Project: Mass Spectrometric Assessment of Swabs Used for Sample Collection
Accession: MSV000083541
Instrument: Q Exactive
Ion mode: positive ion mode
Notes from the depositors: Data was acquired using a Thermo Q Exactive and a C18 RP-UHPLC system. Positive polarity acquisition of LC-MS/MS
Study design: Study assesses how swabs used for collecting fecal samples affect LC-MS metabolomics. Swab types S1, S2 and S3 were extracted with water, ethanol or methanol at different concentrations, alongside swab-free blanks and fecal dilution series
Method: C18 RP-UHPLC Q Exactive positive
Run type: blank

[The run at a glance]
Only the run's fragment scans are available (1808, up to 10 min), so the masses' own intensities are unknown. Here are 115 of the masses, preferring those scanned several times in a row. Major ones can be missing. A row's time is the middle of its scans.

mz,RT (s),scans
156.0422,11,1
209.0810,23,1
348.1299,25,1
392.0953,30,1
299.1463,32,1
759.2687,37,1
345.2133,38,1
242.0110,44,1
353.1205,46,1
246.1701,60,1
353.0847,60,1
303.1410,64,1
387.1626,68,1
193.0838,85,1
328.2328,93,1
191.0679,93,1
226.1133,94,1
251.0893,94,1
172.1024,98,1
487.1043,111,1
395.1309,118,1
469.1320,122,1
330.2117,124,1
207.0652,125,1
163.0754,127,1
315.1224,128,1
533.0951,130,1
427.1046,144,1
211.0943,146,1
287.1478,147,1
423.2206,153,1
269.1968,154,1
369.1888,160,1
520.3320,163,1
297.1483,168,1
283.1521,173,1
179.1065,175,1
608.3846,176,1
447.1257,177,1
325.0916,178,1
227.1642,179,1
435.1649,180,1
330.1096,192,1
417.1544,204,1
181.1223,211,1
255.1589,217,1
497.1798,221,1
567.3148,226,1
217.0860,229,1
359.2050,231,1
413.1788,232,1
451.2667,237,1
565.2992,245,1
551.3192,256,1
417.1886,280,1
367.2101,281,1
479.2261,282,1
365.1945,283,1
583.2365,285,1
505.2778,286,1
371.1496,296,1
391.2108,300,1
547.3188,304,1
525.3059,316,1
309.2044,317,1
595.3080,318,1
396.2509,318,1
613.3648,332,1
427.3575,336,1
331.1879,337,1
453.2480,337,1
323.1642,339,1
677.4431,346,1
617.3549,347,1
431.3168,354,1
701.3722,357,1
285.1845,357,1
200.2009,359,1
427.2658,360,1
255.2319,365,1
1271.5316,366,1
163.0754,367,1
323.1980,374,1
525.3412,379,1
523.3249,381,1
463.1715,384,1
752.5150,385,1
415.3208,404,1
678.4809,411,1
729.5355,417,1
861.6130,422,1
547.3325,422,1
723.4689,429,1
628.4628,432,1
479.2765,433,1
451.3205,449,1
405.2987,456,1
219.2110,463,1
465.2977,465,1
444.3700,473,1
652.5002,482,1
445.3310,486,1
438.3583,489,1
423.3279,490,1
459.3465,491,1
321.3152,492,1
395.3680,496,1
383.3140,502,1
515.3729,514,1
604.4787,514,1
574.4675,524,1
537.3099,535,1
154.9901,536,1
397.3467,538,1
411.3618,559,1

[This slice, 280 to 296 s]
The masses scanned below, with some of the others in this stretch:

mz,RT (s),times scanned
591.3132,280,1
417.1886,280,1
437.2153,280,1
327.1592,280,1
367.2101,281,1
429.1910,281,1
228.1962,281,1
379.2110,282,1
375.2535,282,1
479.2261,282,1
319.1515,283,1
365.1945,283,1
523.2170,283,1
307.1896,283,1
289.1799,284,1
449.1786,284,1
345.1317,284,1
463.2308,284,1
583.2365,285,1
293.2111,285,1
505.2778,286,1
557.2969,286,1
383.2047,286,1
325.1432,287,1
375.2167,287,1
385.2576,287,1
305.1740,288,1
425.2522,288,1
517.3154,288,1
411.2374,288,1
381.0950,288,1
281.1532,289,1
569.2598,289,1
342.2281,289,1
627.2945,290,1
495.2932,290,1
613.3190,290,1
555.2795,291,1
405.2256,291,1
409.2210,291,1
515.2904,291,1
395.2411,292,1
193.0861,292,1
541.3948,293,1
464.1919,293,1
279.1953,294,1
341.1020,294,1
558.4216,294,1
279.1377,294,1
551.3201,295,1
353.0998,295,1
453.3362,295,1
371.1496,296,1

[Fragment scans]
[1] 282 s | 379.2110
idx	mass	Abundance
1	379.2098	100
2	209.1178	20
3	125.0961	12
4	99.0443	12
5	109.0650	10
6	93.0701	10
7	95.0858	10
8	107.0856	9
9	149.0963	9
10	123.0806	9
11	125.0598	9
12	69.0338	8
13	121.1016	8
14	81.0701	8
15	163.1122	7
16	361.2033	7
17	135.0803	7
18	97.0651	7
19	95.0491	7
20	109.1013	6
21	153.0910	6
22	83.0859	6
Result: Ion formula C21H31O6+; adduct and structure open. Estimated probability 0.94.
Assigned peaks:
69.0338: C4H5O+
81.0701: C6H9+
83.0859: C6H11+
93.0701: C7H9+
95.0491: C6H7O+
95.0858: C7H11+
97.0651: C6H9O+
99.0443: C5H7O2+
107.0856: C8H11+
109.0650: C7H9O+
109.1013: C8H13+
123.0806: C8H11O+
125.0598: C7H9O2+
135.0803: C9H11O+
149.0963: C10H13O+
153.0910: C9H13O2+
163.1122: C11H15O+
209.1178: C12H17O3+ loss of C9H14O3
379.2098: C21H31O6+ precursor

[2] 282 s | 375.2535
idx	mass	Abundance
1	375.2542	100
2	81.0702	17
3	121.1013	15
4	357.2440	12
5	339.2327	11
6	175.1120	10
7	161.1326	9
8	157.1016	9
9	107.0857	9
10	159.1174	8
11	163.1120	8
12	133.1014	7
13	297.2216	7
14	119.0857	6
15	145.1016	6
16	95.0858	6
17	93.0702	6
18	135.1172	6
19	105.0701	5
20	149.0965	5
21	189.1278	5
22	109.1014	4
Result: Likely formula C23H34O4 ([M+H]+, ion C23H35O4+). Estimated probability 0.78.
Assigned peaks:
81.0702: C6H9+
93.0702: C7H9+
95.0858: C7H11+
105.0701: C8H9+
107.0857: C8H11+
109.1014: C8H13+
119.0857: C9H11+
133.1014: C10H13+
135.1172: C10H15+
145.1016: C11H13+
149.0965: C10H13O+
157.1016: C12H13+
159.1174: C12H15+
161.1326: C12H17+
163.1120: C11H15O+
175.1120: C12H15O+
189.1278: C13H17O+ loss of C10H18O3
297.2216: C21H29O+ loss of C2H6O3
339.2327: C23H31O2+ loss of 2 H2O
357.2440: C23H33O3+ loss of H2O
375.2542: C23H35O4+ precursor

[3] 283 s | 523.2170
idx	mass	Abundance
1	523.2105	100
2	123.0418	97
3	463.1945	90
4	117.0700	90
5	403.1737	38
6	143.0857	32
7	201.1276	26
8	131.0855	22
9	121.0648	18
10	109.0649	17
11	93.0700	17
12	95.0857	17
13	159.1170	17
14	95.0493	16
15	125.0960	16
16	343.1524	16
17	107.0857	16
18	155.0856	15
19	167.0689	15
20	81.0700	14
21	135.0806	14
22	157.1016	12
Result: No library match. No formula scored well. Low-mass fragments fit 159.1170 C12H15+, 157.1016 C12H13+, 155.0856 C12H11+, 143.0857 C11H11+, 135.0806 C9H11O+, 131.0855 C10H11+, 121.0648 C8H9O+, 117.0700 C9H9+, 109.0649 C7H9O+, 107.0857 C8H11+, 95.0857 C7H11+, 95.0493 C6H7O+, 93.0700 C7H9+, 81.0700 C6H9+.

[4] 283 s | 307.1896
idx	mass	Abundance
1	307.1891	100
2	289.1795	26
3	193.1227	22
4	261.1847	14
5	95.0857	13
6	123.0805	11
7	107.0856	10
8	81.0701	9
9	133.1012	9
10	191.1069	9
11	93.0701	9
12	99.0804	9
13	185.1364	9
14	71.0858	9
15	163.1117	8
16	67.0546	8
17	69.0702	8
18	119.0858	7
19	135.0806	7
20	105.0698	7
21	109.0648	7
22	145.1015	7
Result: Ion formula C18H27O4+; adduct and structure open. Estimated probability 0.97.
Assigned peaks:
67.0546: C5H7+
69.0702: C5H9+
71.0858: C5H11+
81.0701: C6H9+
93.0701: C7H9+
95.0857: C7H11+
99.0804: C6H11O+
105.0698: C8H9+
107.0856: C8H11+
109.0648: C7H9O+ loss of C11H18O3
119.0858: C9H11+ loss of C9H16O4
123.0805: C8H11O+ loss of C10H16O3
133.1012: C10H13+ loss of C8H14O4
135.0806: C9H11O+ loss of C9H16O3
145.1015: C11H13+ loss of C7H14O4
163.1117: C11H15O+ loss of C7H12O3
191.1069: C12H15O2+ loss of C6H12O2
193.1227: C12H17O2+ loss of C6H10O2
261.1847: C17H25O2+ loss of CH2O2
289.1795: C18H25O3+ loss of H2O
307.1891: C18H27O4+ precursor

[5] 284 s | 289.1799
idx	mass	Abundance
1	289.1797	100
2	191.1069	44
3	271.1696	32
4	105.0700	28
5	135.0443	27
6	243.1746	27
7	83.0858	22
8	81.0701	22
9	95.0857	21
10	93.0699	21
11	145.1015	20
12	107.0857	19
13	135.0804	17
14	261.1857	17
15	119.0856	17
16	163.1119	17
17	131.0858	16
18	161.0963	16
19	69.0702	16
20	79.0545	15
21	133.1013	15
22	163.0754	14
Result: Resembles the [M+H-H2O]+ spectrum of FA 18:4;O (m/z 275.2006); the precursor differs by +O -H2. 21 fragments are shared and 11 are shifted. Ion formula C18H25O3+. The formula is firmer than the structure.
Assigned peaks:
69.0702: C5H9+
79.0545: C6H7+
81.0701: C6H9+
83.0858: C6H11+
93.0699: C7H9+ loss of C11H16O3
95.0857: C7H11+ loss of C11H14O3
105.0700: C8H9+ loss of C10H16O3
107.0857: C8H11+ loss of C10H14O3
119.0856: C9H11+ loss of C9H14O3
131.0858: C10H11+ loss of C8H14O3
133.1013: C10H13+ loss of C8H12O3
135.0443: C8H7O2+ loss of C10H18O
135.0804: C9H11O+ loss of C9H14O2
145.1015: C11H13+ loss of C7H12O3
161.0963: C11H13O+ loss of C7H12O2
163.0754: C10H11O2+ loss of C8H14O
163.1119: C11H15O+ loss of C7H10O2
243.1746: C17H23O+ loss of CH2O2
271.1696: C18H23O2+ loss of H2O
289.1797: C18H25O3+ precursor

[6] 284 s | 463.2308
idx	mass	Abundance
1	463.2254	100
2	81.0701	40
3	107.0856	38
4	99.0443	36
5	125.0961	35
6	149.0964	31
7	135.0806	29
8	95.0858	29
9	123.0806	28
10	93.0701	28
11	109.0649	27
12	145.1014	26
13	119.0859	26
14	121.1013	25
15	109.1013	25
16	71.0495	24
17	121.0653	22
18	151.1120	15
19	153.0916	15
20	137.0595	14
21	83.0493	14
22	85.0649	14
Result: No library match. Candidate ion formulas, none certain: C25H35O8+, score 0.27. Low-mass fragments fit 153.0916 C9H13O2+, 151.1120 C10H15O+, 149.0964 C10H13O+, 145.1014 C11H13+, 135.0806 C9H11O+, 123.0806 C8H11O+, 121.0653 C8H9O+, 119.0859 C9H11+, 109.1013 C8H13+, 109.0649 C7H9O+, 107.0856 C8H11+, 99.0443 C5H7O2+, 95.0858 C7H11+, 93.0701 C7H9+, 85.0649 C5H9O+, 83.0493 C5H7O+, 81.0701 C6H9+, 71.0495 C4H7O+.

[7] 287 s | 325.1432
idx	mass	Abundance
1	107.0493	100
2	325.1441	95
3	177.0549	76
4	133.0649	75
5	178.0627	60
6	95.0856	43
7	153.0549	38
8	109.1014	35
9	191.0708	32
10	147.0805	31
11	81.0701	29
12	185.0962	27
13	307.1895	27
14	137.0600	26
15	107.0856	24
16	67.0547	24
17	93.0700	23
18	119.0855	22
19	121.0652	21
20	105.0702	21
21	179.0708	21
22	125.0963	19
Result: Tentative composition C20H21O4+. Estimated probability 0.81.
Assigned peaks:
67.0547: C5H7+
81.0701: C6H9+
93.0700: C7H9+
95.0856: C7H11+
105.0702: C8H9+
107.0493: C7H7O+
107.0856: C8H11+
109.1014: C8H13+
119.0855: C9H11+
121.0652: C8H9O+
133.0649: C9H9O+ loss of C11H12O3
137.0600: C8H9O2+ loss of C12H12O2
147.0805: C10H11O+ loss of C10H10O3
153.0549: C8H9O3+ loss of C12H12O
177.0549: C10H9O3+ loss of C10H12O
178.0627: C10H10O3+•
179.0708: C10H11O3+ loss of C10H10O
185.0962: C13H13O+ loss of C7H8O3
191.0708: C11H11O3+ loss of C9H10O
325.1441: C20H21O4+ precursor

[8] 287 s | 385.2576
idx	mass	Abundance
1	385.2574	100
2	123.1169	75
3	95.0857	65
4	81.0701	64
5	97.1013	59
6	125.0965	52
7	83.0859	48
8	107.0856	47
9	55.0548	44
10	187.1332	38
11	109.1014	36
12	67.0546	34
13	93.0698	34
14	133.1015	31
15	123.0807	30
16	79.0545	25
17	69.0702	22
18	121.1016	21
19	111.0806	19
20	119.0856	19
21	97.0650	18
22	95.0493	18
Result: Tentative composition C21H37O6+. Estimated probability 0.81.
Assigned peaks:
55.0548: C4H7+
67.0546: C5H7+
69.0702: C5H9+
79.0545: C6H7+
81.0701: C6H9+
83.0859: C6H11+
93.0698: C7H9+
95.0493: C6H7O+
95.0857: C7H11+
97.0650: C6H9O+
97.1013: C7H13+
107.0856: C8H11+
109.1014: C8H13+
111.0806: C7H11O+
119.0856: C9H11+
123.0807: C8H11O+
123.1169: C9H15+
133.1015: C10H13+
187.1332: C10H19O3+ loss of C11H18O3
385.2574: C21H37O6+ precursor

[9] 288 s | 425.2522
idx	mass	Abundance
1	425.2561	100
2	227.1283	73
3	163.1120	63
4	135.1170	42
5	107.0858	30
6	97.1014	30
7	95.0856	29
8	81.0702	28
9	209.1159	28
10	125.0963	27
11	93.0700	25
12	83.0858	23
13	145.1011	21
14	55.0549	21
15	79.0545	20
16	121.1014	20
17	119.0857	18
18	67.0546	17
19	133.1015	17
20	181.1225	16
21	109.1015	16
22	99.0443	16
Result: Likely formula C23H36O7 ([M+H]+, ion C23H37O7+). Estimated probability 0.76.
Assigned peaks:
55.0549: C4H7+
67.0546: C5H7+
79.0545: C6H7+
81.0702: C6H9+
83.0858: C6H11+
93.0700: C7H9+
95.0856: C7H11+
97.1014: C7H13+
99.0443: C5H7O2+
107.0858: C8H11+
109.1015: C8H13+
119.0857: C9H11+
133.1015: C10H13+
135.1170: C10H15+
145.1011: C11H13+
163.1120: C11H15O+
181.1225: C11H17O2+
227.1283: C12H19O4+ loss of C11H18O3
425.2561: C23H37O7+ precursor

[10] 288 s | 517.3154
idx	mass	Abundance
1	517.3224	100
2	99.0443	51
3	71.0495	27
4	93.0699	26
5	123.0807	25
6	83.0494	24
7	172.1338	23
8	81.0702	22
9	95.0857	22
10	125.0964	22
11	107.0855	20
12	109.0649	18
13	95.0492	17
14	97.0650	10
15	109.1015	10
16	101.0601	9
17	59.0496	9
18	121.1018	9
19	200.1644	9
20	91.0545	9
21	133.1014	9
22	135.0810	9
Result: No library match. No formula scored well. Low-mass fragments fit 172.1338 C9H18NO2+, 135.0810 C9H11O+, 133.1014 C10H13+, 123.0807 C8H11O+, 109.1015 C8H13+, 109.0649 C7H9O+, 107.0855 C8H11+, 101.0601 C5H9O2+, 99.0443 C5H7O2+, 97.0650 C6H9O+, 95.0857 C7H11+, 95.0492 C6H7O+, 93.0699 C7H9+, 91.0545 C7H7+, 83.0494 C5H7O+, 81.0702 C6H9+, 71.0495 C4H7O+, 59.0496 C3H7O+. Possible markers: 91.0545 (benzyl or tropylium).

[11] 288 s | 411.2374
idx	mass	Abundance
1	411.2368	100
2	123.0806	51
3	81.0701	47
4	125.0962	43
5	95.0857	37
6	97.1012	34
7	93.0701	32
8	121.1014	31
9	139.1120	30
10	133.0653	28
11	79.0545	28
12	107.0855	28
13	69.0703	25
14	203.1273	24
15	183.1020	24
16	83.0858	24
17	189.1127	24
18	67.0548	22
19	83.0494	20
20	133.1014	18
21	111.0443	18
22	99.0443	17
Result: Ion formula C22H35O7+; adduct and structure open. This ion alone may not settle the call. Estimated probability 0.91.
Assigned peaks:
67.0548: C5H7+
69.0703: C5H9+
79.0545: C6H7+
81.0701: C6H9+
83.0494: C5H7O+
83.0858: C6H11+
93.0701: C7H9+
95.0857: C7H11+
97.1012: C7H13+
99.0443: C5H7O2+
107.0855: C8H11+
111.0443: C6H7O2+
123.0806: C8H11O+
133.0653: C9H9O+
133.1014: C10H13+
139.1120: C9H15O+
183.1020: C10H15O3+
189.1127: C9H17O4+
203.1273: C10H19O4+
411.2368: C22H35O7+ precursor

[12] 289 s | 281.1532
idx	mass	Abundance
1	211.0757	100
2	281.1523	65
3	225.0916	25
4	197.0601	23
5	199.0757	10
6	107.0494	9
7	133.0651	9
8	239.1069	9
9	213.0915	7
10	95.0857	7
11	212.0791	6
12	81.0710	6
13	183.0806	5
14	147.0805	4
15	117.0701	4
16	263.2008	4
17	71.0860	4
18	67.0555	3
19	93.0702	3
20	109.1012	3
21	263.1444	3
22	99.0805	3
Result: Ion formula C19H21O2+; adduct and structure open. Estimated probability 1.00.
Assigned peaks:
95.0857: C7H11+ loss of C12H10O2
107.0494: C7H7O+ loss of C12H14O
117.0701: C9H9+ loss of C10H12O2
133.0651: C9H9O+ loss of C10H12O
147.0805: C10H11O+ loss of C9H10O
183.0806: C13H11O+ loss of C6H10O
197.0601: C13H9O2+ loss of C6H12
199.0757: C13H11O2+ loss of C6H10
211.0757: C14H11O2+ loss of C5H10
213.0915: C14H13O2+ loss of C5H8
225.0916: C15H13O2+ loss of C4H8
239.1069: C16H15O2+ loss of C3H6
281.1523: C19H21O2+ precursor

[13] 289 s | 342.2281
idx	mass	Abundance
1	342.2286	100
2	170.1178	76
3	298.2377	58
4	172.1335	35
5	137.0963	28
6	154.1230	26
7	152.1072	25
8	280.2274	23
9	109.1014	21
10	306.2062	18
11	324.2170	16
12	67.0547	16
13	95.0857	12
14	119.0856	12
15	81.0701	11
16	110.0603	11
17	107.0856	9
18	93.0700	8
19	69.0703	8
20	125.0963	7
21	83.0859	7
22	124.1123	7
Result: Ion formula C18H32NO5+; adduct and structure open. Estimated probability 0.99.
Assigned peaks:
67.0547: C5H7+
69.0703: C5H9+
81.0701: C6H9+
83.0859: C6H11+
93.0700: C7H9+
95.0857: C7H11+
107.0856: C8H11+
109.1014: C8H13+
110.0603: C6H8NO+
119.0856: C9H11+
124.1123: C8H14N+
137.0963: C9H13O+
152.1072: C9H14NO+ loss of C9H18O4
154.1230: C9H16NO+ loss of C9H16O4
170.1178: C9H16NO2+ loss of C9H16O3
172.1335: C9H18NO2+ loss of C9H14O3
280.2274: C17H30NO2+ loss of CH2O3
298.2377: C17H32NO3+ loss of CO2
306.2062: C18H28NO3+ loss of 2 H2O
324.2170: C18H30NO4+ loss of H2O
342.2286: C18H32NO5+ precursor

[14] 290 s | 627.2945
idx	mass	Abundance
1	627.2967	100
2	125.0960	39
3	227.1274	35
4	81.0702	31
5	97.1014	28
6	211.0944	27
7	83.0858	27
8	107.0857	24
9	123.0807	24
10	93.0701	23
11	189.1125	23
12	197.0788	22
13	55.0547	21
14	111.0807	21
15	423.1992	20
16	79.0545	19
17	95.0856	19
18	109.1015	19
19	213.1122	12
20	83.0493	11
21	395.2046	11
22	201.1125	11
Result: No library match. No formula scored well. Low-mass fragments fit 123.0807 C8H11O+, 111.0807 C7H11O+, 109.1015 C8H13+, 107.0857 C8H11+, 97.1014 C7H13+, 95.0856 C7H11+, 93.0701 C7H9+, 83.0858 C6H11+, 83.0493 C5H7O+, 81.0702 C6H9+, 79.0545 C6H7+, 55.0547 C4H7+.

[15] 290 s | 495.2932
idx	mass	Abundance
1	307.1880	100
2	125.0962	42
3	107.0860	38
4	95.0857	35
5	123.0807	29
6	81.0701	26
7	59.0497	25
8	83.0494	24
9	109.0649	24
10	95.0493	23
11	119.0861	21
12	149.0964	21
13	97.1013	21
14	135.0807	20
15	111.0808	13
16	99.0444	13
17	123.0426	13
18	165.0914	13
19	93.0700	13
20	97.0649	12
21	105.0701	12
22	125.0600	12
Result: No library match. No formula scored well. Low-mass fragments fit 165.0914 C10H13O2+, 149.0964 C10H13O+, 135.0807 C9H11O+, 125.0600 C7H9O2+, 123.0807 C8H11O+, 119.0861 C9H11+, 111.0808 C7H11O+, 109.0649 C7H9O+, 107.0860 C8H11+, 105.0701 C8H9+, 99.0444 C5H7O2+, 97.1013 C7H13+, 97.0649 C6H9O+, 95.0857 C7H11+, 95.0493 C6H7O+, 93.0700 C7H9+, 83.0494 C5H7O+, 81.0701 C6H9+, 59.0497 C3H7O+.

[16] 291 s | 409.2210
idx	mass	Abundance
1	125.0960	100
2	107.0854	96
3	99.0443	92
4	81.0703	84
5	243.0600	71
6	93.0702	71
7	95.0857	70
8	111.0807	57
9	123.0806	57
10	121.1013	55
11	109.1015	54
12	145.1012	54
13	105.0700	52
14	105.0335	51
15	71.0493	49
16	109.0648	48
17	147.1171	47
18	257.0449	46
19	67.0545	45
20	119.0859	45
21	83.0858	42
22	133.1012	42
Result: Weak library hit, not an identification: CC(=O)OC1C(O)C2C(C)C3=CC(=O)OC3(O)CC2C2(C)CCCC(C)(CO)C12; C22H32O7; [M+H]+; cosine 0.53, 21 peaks. Candidate ion formulas, none certain: C22H33O7+, score 0.37. Low-mass fragments fit 147.1171 C11H15+, 145.1012 C11H13+, 133.1012 C10H13+, 123.0806 C8H11O+, 119.0859 C9H11+, 111.0807 C7H11O+, 109.1015 C8H13+, 109.0648 C7H9O+, 107.0854 C8H11+, 105.0700 C8H9+, 99.0443 C5H7O2+, 95.0857 C7H11+, 93.0702 C7H9+, 83.0858 C6H11+, 81.0703 C6H9+, 71.0493 C4H7O+, 67.0545 C5H7+.

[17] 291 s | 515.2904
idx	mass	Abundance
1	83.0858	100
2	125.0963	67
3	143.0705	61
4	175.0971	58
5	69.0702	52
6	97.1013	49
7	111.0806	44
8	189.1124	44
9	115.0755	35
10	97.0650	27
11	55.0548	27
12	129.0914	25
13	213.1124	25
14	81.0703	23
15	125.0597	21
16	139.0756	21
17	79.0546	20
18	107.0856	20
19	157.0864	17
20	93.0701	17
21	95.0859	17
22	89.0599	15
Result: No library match. Candidate ion formulas, none certain: C32H39N2O4+, score 0.49. Low-mass fragments fit 157.0864 C8H13O3+, 143.0705 C7H11O3+, 139.0756 C8H11O2+, 129.0914 C7H13O2+, 125.0597 C7H9O2+, 115.0755 C6H11O2+, 111.0806 C7H11O+, 107.0856 C8H11+, 97.1013 C7H13+, 97.0650 C6H9O+, 95.0859 C7H11+, 93.0701 C7H9+, 89.0599 C4H9O2+, 83.0858 C6H11+, 81.0703 C6H9+, 79.0546 C6H7+, 69.0702 C5H9+, 55.0548 C4H7+. Possible markers: 89.0599 (polyethylene glycol unit).

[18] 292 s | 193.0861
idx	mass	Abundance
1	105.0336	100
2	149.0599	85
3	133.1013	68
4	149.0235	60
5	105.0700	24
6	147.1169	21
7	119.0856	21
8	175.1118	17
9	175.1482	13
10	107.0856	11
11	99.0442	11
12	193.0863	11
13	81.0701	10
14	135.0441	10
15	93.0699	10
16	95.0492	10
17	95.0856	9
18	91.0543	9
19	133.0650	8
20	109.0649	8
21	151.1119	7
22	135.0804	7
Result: Ion formula C11H13O3+; adduct and structure open. Estimated probability 0.99.
Assigned peaks:
81.0701: C6H9+ loss of C5H4O3
91.0543: C7H7+ loss of C4H6O3
93.0699: C7H9+ loss of C4H4O3
95.0492: C6H7O+ loss of C5H6O2
95.0856: C7H11+ loss of C4H2O3
99.0442: C5H7O2+ loss of C6H6O
105.0336: C7H5O+ loss of C4H8O2
105.0700: C8H9+ loss of C3H4O3
107.0856: C8H11+ loss of C3H2O3
109.0649: C7H9O+ loss of C4H4O2
119.0856: C9H11+ loss of C2H2O3
133.0650: C9H9O+ loss of C2H4O2
135.0441: C8H7O2+ loss of C3H6O
135.0804: C9H11O+ loss of C2H2O2
149.0235: C8H5O3+ loss of C3H8
149.0599: C9H9O2+ loss of C2H4O
193.0863: C11H13O3+ precursor

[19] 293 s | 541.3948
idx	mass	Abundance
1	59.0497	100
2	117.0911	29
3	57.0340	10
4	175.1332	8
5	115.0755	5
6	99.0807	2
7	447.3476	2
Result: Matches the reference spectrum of PPG (9). Formula C27H56O10, ion [M+H]+, structure CC(O)COC(C)COC(C)COC(C)COC(C)COC(C)COC(C)COC(C)COC(C)CO.
Assigned peaks:
57.0340: C3H5O+
59.0497: C3H7O+
99.0807: C6H11O+
115.0755: C6H11O2+
117.0911: C6H13O2+
175.1332: C9H19O3+

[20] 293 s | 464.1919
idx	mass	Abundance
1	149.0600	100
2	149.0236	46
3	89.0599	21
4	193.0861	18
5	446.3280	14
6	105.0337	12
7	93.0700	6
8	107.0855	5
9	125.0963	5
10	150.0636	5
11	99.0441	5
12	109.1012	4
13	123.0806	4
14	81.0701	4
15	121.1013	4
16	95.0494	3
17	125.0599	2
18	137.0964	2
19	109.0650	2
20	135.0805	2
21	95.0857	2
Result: Likely formula C23H26O9 ([M+NH4]+, ion C23H30NO9+). Estimated probability 0.95. Likely class: Benzene and substituted derivatives.
Possible structures for C23H26O9 [M+NH4]+ (probability):
O=C(OCCOCCOC(=O)c1ccccc1C(=O)OCCOCCO)c1ccccc1 (in silico), p=23%
something else, p=77%
Assigned peaks:
81.0701: C6H9+
89.0599: C4H9O2+
93.0700: C7H9+
99.0441: C5H7O2+
105.0337: C7H5O+
107.0855: C8H11+
109.1012: C8H13+
123.0806: C8H11O+
149.0236: C8H5O3+
149.0600: C9H9O2+
193.0861: C11H13O3+

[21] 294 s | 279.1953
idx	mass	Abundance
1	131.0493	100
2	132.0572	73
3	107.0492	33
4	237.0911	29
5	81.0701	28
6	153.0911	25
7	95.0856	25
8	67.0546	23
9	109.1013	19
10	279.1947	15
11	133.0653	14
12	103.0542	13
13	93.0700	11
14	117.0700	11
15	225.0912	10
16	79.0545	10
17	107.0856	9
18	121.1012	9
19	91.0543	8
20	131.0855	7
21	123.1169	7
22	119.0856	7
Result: Ion formula C17H27O3+; adduct and structure open. Estimated probability 0.99.
Assigned peaks:
67.0546: C5H7+
79.0545: C6H7+
81.0701: C6H9+ loss of C11H18O3
91.0543: C7H7+ loss of C10H20O3
93.0700: C7H9+ loss of C10H18O3
95.0856: C7H11+ loss of C10H16O3
103.0542: C8H7+ loss of C9H20O3
107.0492: C7H7O+ loss of C10H20O2
107.0856: C8H11+ loss of C9H16O3
109.1013: C8H13+ loss of C9H14O3
117.0700: C9H9+ loss of C8H18O3
119.0856: C9H11+ loss of C8H16O3
123.1169: C9H15+ loss of C8H12O3
131.0493: C9H7O+
131.0855: C10H11+ loss of C7H16O3
132.0572: C9H8O+•
133.0653: C9H9O+ loss of C8H18O2
153.0911: C9H13O2+ loss of C8H14O
279.1947: C17H27O3+ precursor

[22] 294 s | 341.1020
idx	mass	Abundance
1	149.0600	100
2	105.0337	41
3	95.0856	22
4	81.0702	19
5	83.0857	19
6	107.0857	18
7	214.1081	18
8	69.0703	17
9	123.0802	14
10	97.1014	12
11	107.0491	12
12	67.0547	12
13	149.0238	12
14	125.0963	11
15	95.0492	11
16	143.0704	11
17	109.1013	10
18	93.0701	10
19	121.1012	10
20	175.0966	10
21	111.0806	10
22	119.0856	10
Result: Tentative composition C19H17O6+. Estimated probability 0.58.
Assigned peaks:
67.0547: C5H7+
69.0703: C5H9+
81.0702: C6H9+
93.0701: C7H9+
95.0492: C6H7O+
95.0856: C7H11+
105.0337: C7H5O+
107.0491: C7H7O+
107.0857: C8H11+
111.0806: C7H11O+
119.0856: C9H11+
123.0802: C8H11O+
143.0704: C7H11O3+ loss of C12H6O3
149.0238: C8H5O3+ loss of C11H12O3
149.0600: C9H9O2+ loss of C10H8O4

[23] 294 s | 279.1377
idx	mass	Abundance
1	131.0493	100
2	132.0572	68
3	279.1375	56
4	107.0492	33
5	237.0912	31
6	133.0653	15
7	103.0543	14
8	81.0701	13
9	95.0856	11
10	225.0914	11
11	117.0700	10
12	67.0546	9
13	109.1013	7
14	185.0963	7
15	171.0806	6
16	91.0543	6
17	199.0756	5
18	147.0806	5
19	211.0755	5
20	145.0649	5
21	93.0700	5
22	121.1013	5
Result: Tentative composition C19H19O2+. Estimated probability 0.68.
Assigned peaks:
67.0546: C5H7+
81.0701: C6H9+ loss of C13H10O2
91.0543: C7H7+ loss of C12H12O2
93.0700: C7H9+ loss of C12H10O2
95.0856: C7H11+ loss of C12H8O2
103.0543: C8H7+ loss of C11H12O2
107.0492: C7H7O+ loss of C12H12O
109.1013: C8H13+ loss of C11H6O2
117.0700: C9H9+ loss of C10H10O2
131.0493: C9H7O+ loss of C10H12O
132.0572: C9H8O+•
133.0653: C9H9O+ loss of C10H10O
145.0649: C10H9O+ loss of C9H10O
147.0806: C10H11O+ loss of C9H8O
171.0806: C12H11O+ loss of C7H8O
185.0963: C13H13O+ loss of C6H6O
199.0756: C13H11O2+ loss of C6H8
211.0755: C14H11O2+ loss of C5H8
225.0914: C15H13O2+ loss of C4H6
237.0912: C16H13O2+ loss of C3H6
279.1375: C19H19O2+ precursor

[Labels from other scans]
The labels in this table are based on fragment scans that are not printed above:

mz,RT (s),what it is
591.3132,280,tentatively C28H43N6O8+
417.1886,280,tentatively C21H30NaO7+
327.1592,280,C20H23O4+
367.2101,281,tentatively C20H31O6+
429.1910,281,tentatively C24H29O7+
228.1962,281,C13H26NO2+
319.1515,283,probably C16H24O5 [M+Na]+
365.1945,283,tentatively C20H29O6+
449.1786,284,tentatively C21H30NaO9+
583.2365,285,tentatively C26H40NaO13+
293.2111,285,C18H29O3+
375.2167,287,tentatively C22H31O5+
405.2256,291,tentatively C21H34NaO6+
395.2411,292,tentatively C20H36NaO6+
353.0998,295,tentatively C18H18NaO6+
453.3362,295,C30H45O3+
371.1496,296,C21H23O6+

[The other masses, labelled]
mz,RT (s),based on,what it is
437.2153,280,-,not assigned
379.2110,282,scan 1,C21H31O6+
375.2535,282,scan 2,probably C23H34O4 [M+H]+
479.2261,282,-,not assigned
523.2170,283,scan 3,not assigned
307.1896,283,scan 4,C18H27O4+
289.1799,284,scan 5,C18H25O3+
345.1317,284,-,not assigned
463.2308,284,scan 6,not assigned
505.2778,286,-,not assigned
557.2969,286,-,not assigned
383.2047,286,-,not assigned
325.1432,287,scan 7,tentatively C20H21O4+
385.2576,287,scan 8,tentatively C21H37O6+
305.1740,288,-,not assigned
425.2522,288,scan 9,probably C23H36O7 [M+H]+
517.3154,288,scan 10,not assigned
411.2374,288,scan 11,probably C22H35O7+
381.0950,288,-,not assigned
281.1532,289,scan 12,C19H21O2+
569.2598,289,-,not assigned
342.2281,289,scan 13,C18H32NO5+
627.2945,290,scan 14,not assigned
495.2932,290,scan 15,not assigned
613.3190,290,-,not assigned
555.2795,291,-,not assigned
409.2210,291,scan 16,not assigned
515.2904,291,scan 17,not assigned
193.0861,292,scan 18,C11H13O3+
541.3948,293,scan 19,"putatively PPG (9), C27H56O10 [M+H]+, usually a lab contaminant"
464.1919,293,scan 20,probably C23H26O9 [M+NH4]+
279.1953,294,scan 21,C17H27O3+
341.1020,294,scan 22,tentatively C19H17O6+
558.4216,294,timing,"probably [M+NH4]+ of the molecule that gives 541.3948 (putatively PPG (9)), usually a lab contaminant"
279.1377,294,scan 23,tentatively C19H19O2+
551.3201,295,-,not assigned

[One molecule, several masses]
- At 293 s, 2 masses probably come from one molecule, putatively PPG (9) (C27H56O10), usually a lab contaminant: 541.3948 [M+H]+ and 558.4216 [M+NH4]+.